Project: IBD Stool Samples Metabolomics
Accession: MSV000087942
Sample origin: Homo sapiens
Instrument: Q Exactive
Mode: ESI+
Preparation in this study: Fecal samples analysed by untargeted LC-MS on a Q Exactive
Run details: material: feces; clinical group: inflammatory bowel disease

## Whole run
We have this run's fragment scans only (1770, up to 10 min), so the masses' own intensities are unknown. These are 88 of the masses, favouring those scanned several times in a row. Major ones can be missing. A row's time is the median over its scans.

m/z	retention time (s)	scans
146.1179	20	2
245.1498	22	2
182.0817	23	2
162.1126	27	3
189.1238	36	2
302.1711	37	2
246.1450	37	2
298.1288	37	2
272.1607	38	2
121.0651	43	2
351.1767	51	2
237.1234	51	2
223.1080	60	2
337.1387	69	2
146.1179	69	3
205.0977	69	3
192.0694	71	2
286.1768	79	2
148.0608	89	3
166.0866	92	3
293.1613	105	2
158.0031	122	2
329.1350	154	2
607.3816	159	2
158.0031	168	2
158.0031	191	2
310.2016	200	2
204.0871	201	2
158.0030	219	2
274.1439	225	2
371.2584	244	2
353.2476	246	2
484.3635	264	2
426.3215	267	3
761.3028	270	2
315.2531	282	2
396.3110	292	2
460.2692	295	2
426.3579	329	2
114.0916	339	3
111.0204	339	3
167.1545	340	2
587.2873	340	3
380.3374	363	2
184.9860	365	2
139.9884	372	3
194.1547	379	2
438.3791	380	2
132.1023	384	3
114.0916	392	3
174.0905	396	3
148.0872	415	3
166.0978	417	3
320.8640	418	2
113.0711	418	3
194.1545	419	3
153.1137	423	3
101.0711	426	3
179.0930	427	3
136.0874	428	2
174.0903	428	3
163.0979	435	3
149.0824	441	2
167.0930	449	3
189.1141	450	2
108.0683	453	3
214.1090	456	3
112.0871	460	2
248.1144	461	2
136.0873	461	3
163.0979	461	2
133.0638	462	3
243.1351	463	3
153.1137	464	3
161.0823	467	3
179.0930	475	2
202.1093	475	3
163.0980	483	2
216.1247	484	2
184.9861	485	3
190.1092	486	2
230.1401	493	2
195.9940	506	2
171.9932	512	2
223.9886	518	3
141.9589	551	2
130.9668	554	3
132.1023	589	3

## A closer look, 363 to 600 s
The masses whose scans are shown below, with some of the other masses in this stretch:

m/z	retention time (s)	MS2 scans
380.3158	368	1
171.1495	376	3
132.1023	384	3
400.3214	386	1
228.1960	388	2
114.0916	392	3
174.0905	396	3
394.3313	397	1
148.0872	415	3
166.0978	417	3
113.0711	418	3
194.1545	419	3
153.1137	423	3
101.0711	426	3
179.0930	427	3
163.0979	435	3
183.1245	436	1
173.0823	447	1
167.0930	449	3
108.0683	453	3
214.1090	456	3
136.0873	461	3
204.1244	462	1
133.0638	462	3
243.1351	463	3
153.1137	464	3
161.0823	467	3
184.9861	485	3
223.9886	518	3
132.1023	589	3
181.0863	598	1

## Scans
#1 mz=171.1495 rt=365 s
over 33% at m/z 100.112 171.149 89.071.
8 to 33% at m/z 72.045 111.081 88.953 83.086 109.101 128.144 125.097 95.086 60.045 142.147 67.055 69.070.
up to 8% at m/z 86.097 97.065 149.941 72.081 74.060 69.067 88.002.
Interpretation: Ion C9H19N2O+, likely [M+H]+ of C9H18N2O; structure open.
Peaks:
- m/z 60.045 C2H6NO+ (loss of C7H13N)
- m/z 67.055 C5H7+ (loss of C4H12N2O)
- m/z 69.070 C5H9+ (loss of C4H10N2O)
- m/z 72.045 C3H6NO+ (loss of C6H13N)
- m/z 72.081 C4H10N+ (loss of C5H9NO)
- m/z 74.060 C3H8NO+ (loss of C6H11N)
- m/z 83.086 C6H11+ (loss of C3H8N2O)
- m/z 86.097 C5H12N+ (loss of C4H7NO)
- m/z 89.071 C3H9N2O+ (loss of C6H10)
- m/z 95.086 C7H11+ (loss of C2H8N2O)
- m/z 97.065 C6H9O+ (loss of C3H10N2)
- m/z 100.112 C6H14N+ (loss of C3H5NO)
- m/z 109.101 C8H13+ (loss of CH6N2O)
- m/z 111.081 C7H11O+ (loss of C2H8N2)
- m/z 125.097 C8H13O+ (loss of CH6N2)
- m/z 128.144 C8H18N+ (loss of HNCO)
- m/z 171.149 C9H19N2O+ (precursor)
Possible structures for C9H18N2O [M+H]+ (probability):
- 0.04 3-amino-N-cyclohexylpropanamide, NCCC(=O)NC1CCCCC1
- 0.04 1-Cyclohexyl-3-ethylurea, CCNC(=O)NC1CCCCC1
- 0.03 2-amino-N-cyclohexylpropanamide, CC(N)C(=O)NC1CCCCC1
- 0.89 other

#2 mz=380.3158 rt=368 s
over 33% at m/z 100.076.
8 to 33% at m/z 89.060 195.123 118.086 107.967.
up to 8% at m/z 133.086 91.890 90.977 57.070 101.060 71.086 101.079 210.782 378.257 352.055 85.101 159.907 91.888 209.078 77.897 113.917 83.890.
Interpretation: Ion C23H42NO3+, likely [M+H]+ of C23H41NO3; structure open.
Peaks:
- m/z 57.070 C4H9+
- m/z 71.086 C5H11+
- m/z 100.076 C5H10NO+
- m/z 101.060 C5H9O2+
- m/z 118.086 C5H12NO2+

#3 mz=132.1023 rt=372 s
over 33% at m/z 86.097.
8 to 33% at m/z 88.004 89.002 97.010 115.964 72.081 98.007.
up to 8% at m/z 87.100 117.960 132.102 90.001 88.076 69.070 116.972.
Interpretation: Ion C6H14NO2+, likely [M+H]+ of C6H13NO2; structure open. Class: Carboxylic acids and derivatives.
Peaks:
- m/z 72.081 C4H10N+ (loss of C2H4O2)
- m/z 86.097 C5H12N+ (loss of CH2O2)
- m/z 132.102 C6H14NO2+ (precursor)
Possible structures for C6H13NO2 [M+H]+ (probability):
- 0.13 Leucine, CC(C)CC(N)C(=O)O
- 0.06 Isoleucine, CCC(C)C(N)C(=O)O
- 0.04 Norleucine, CCCCC(N)C(=O)O
- 0.77 other

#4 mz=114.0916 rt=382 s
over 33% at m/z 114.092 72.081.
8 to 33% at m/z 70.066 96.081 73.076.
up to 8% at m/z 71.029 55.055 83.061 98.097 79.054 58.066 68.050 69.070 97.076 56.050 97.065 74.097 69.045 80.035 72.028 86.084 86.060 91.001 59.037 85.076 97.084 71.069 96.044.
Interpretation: The ion is C6H12NO+.
Peaks:
- m/z 55.055 C4H7+ (loss of C2H5NO)
- m/z 56.050 C3H6N+ (loss of C3H6O)
- m/z 58.066 C3H8N+ (loss of C3H4O)
- m/z 68.050 C4H6N+ (loss of C2H6O)
- m/z 69.070 C5H9+ (loss of CH3NO)
- m/z 70.066 C4H8N+ (loss of C2H4O)
- m/z 72.081 C4H10N+ (loss of C2H2O)
- m/z 79.054 C6H7+ (loss of H2O + NH3)
- m/z 86.060 C4H8NO+ (loss of C2H4)
- m/z 96.081 C6H10N+ (loss of H2O)
- m/z 97.065 C6H9O+ (loss of NH3)
- m/z 114.092 C6H12NO+ (precursor)

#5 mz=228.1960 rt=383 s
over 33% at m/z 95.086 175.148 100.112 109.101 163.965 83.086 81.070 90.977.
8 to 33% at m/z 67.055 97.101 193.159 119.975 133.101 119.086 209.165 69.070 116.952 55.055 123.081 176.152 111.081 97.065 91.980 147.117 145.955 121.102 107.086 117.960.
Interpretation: The ion is C13H26NO2+.
Peaks:
- m/z 55.055 C4H7+ (loss of C9H19NO2)
- m/z 67.055 C5H7+ (loss of C8H19NO2)
- m/z 69.070 C5H9+ (loss of C8H17NO2)
- m/z 81.070 C6H9+ (loss of C7H17NO2)
- m/z 83.086 C6H11+ (loss of C7H15NO2)
- m/z 95.086 C7H11+ (loss of C6H15NO2)
- m/z 97.065 C6H9O+ (loss of C7H17NO)
- m/z 97.101 C7H13+ (loss of C6H13NO2)
- m/z 100.112 C6H14N+ (loss of C7H12O2)
- m/z 107.086 C8H11+
- m/z 109.101 C8H13+ (loss of C5H13NO2)
- m/z 111.081 C7H11O+ (loss of C6H15NO)
- m/z 119.086 C9H11+
- m/z 121.102 C9H13+
- m/z 123.081 C8H11O+
- m/z 133.101 C10H13+
- m/z 147.117 C11H15+
- m/z 175.148 C13H19+ (loss of 2 H2O + NH3)
- m/z 193.159 C13H21O+ (loss of H2O + NH3)

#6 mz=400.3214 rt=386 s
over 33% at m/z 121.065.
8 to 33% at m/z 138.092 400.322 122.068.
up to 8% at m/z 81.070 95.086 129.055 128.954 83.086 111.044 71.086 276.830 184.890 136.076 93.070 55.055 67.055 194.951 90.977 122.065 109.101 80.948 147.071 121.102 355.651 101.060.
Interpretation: Ion C26H42NO2+, likely [M+H]+ of C26H41NO2; structure open. Class: Phenols.
Peaks:
- m/z 81.070 C6H9+
- m/z 95.086 C7H11+
- m/z 121.065 C8H9O+
- m/z 138.092 C8H12NO+
- m/z 400.322 C26H42NO2+ (precursor)

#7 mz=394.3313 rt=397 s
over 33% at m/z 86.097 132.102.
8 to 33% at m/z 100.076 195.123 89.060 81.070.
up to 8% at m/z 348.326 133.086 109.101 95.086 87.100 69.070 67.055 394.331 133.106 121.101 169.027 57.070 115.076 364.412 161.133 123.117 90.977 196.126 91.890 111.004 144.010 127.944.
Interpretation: Level 3: C24H43NO3 | [M+H]+ | FA 18:2 amide of leucine or isomer. Double-bond position and branching are not determined. Belongs to N-acyl amide.
Peaks:
- m/z 57.070 C4H9+
- m/z 67.055 C5H7+
- m/z 69.070 C5H9+
- m/z 81.070 C6H9+
- m/z 86.097 C5H12N+
- m/z 95.086 C7H11+
- m/z 109.101 C8H13+
- m/z 121.101 C9H13+
- m/z 123.117 C9H15+
- m/z 132.102 C6H14NO2+
- m/z 161.133 C12H17+
- m/z 348.326 C23H42NO+ (loss of CH2O2)
- m/z 394.331 C24H44NO3+ (precursor)

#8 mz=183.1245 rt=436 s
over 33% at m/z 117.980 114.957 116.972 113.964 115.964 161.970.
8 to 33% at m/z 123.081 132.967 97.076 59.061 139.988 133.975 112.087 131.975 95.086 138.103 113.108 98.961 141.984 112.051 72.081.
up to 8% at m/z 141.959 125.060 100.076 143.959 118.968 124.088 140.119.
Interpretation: Tentative composition C8H15N4O+. The call may need more than this one scan. Much of the strong signal is not assigned to this ion.

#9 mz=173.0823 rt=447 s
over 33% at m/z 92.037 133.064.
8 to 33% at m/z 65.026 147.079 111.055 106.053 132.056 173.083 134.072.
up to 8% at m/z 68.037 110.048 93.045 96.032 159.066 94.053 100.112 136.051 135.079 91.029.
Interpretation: The ion is C9H9N4+. Possibly formed in the source.
Peaks:
- m/z 65.026 C4H3N+•
- m/z 92.037 C5H4N2+•
- m/z 93.045 C5H5N2+ (loss of C4H4N2)
- m/z 106.053 C6H6N2+•
- m/z 132.056 C7H6N3+ (loss of C2H3N)
- m/z 133.064 C7H7N3+•
- m/z 134.072 C7H8N3+ (loss of C2HN)
- m/z 147.079 C8H9N3+•
- m/z 173.083 C9H9N4+ (precursor)

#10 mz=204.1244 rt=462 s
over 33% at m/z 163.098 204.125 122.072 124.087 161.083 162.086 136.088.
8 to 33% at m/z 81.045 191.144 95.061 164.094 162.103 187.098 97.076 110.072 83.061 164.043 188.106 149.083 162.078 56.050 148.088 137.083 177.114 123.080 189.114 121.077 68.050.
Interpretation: The ion is C10H14N5+.
Peaks:
- m/z 56.050 C3H6N+ (loss of C7H8N4)
- m/z 68.050 C4H6N+ (loss of C6H8N4)
- m/z 81.045 C4H5N2+ (loss of C6H9N3)
- m/z 83.061 C4H7N2+ (loss of C6H7N3)
- m/z 95.061 C5H7N2+ (loss of C5H7N3)
- m/z 97.076 C5H9N2+ (loss of C5H5N3)
- m/z 110.072 C5H8N3+ (loss of C5H6N2)
- m/z 121.077 C7H9N2+ (loss of C3H5N3)
- m/z 122.072 C6H8N3+ (loss of C4H6N2)
- m/z 123.080 C6H9N3+•
- m/z 124.087 C6H10N3+ (loss of C4H4N2)
- m/z 136.088 C7H10N3+ (loss of C3H4N2)
- m/z 137.083 C6H9N4+ (loss of C4H5N)
- m/z 148.088 C8H10N3+ (loss of C2H4N2)
- m/z 149.083 C7H9N4+ (loss of C3H5N)
- m/z 161.083 C8H9N4+ (loss of C2H5N)
- m/z 162.078 C7H8N5+ (loss of C3H6)
- m/z 162.103 C9H12N3+ (loss of CH2N2)
- m/z 163.098 C8H11N4+ (loss of C2H3N)
- m/z 164.094 C7H10N5+ (loss of C3H4)
- m/z 187.098 C10H11N4+ (loss of NH3)
- m/z 188.106 C10H12N4+•
- m/z 204.125 C10H14N5+ (precursor)

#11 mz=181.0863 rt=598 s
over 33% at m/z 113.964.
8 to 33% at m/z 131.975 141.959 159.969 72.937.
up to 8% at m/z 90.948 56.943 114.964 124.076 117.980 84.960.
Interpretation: Tentative composition C10H13O3+. Much of the strong signal is not assigned to this ion.

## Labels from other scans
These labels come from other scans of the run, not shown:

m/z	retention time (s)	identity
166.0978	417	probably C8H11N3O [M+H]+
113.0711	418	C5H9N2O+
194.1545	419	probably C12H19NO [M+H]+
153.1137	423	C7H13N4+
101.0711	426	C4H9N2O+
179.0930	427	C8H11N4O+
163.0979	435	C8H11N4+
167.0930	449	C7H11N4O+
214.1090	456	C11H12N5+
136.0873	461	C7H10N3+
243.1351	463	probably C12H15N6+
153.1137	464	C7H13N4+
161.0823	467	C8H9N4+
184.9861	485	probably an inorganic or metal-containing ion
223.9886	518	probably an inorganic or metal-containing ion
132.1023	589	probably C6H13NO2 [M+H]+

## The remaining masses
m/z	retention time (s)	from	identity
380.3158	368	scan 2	probably C23H41NO3 [M+H]+
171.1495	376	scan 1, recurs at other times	probably C9H18N2O [M+H]+ (perhaps background, or a peak's tail)
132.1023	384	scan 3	probably C6H13NO2 [M+H]+
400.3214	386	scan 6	probably C26H41NO2 [M+H]+
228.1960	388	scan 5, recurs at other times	C13H26NO2+ (perhaps background, or a peak's tail)
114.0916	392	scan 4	C6H12NO+
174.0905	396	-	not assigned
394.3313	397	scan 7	tentatively FA 18:2 amide of leucine or an isomer, C24H43NO3 [M+H]+
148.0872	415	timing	probably [M+H-H2O]+ of the molecule that gives 166.0978 (C8H11N3O)
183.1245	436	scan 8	tentatively C8H15N4O+ (the spectrum may be mixed)
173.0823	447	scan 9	probably C9H9N4+
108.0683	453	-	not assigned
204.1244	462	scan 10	C10H14N5+
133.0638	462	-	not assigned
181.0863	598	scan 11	tentatively C10H13O3+ (the spectrum may be mixed)

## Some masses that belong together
- At 417 s, 2 masses probably come from one molecule, C8H11N3O: 166.0978 [M+H]+ and 148.0872 [M+H-H2O]+.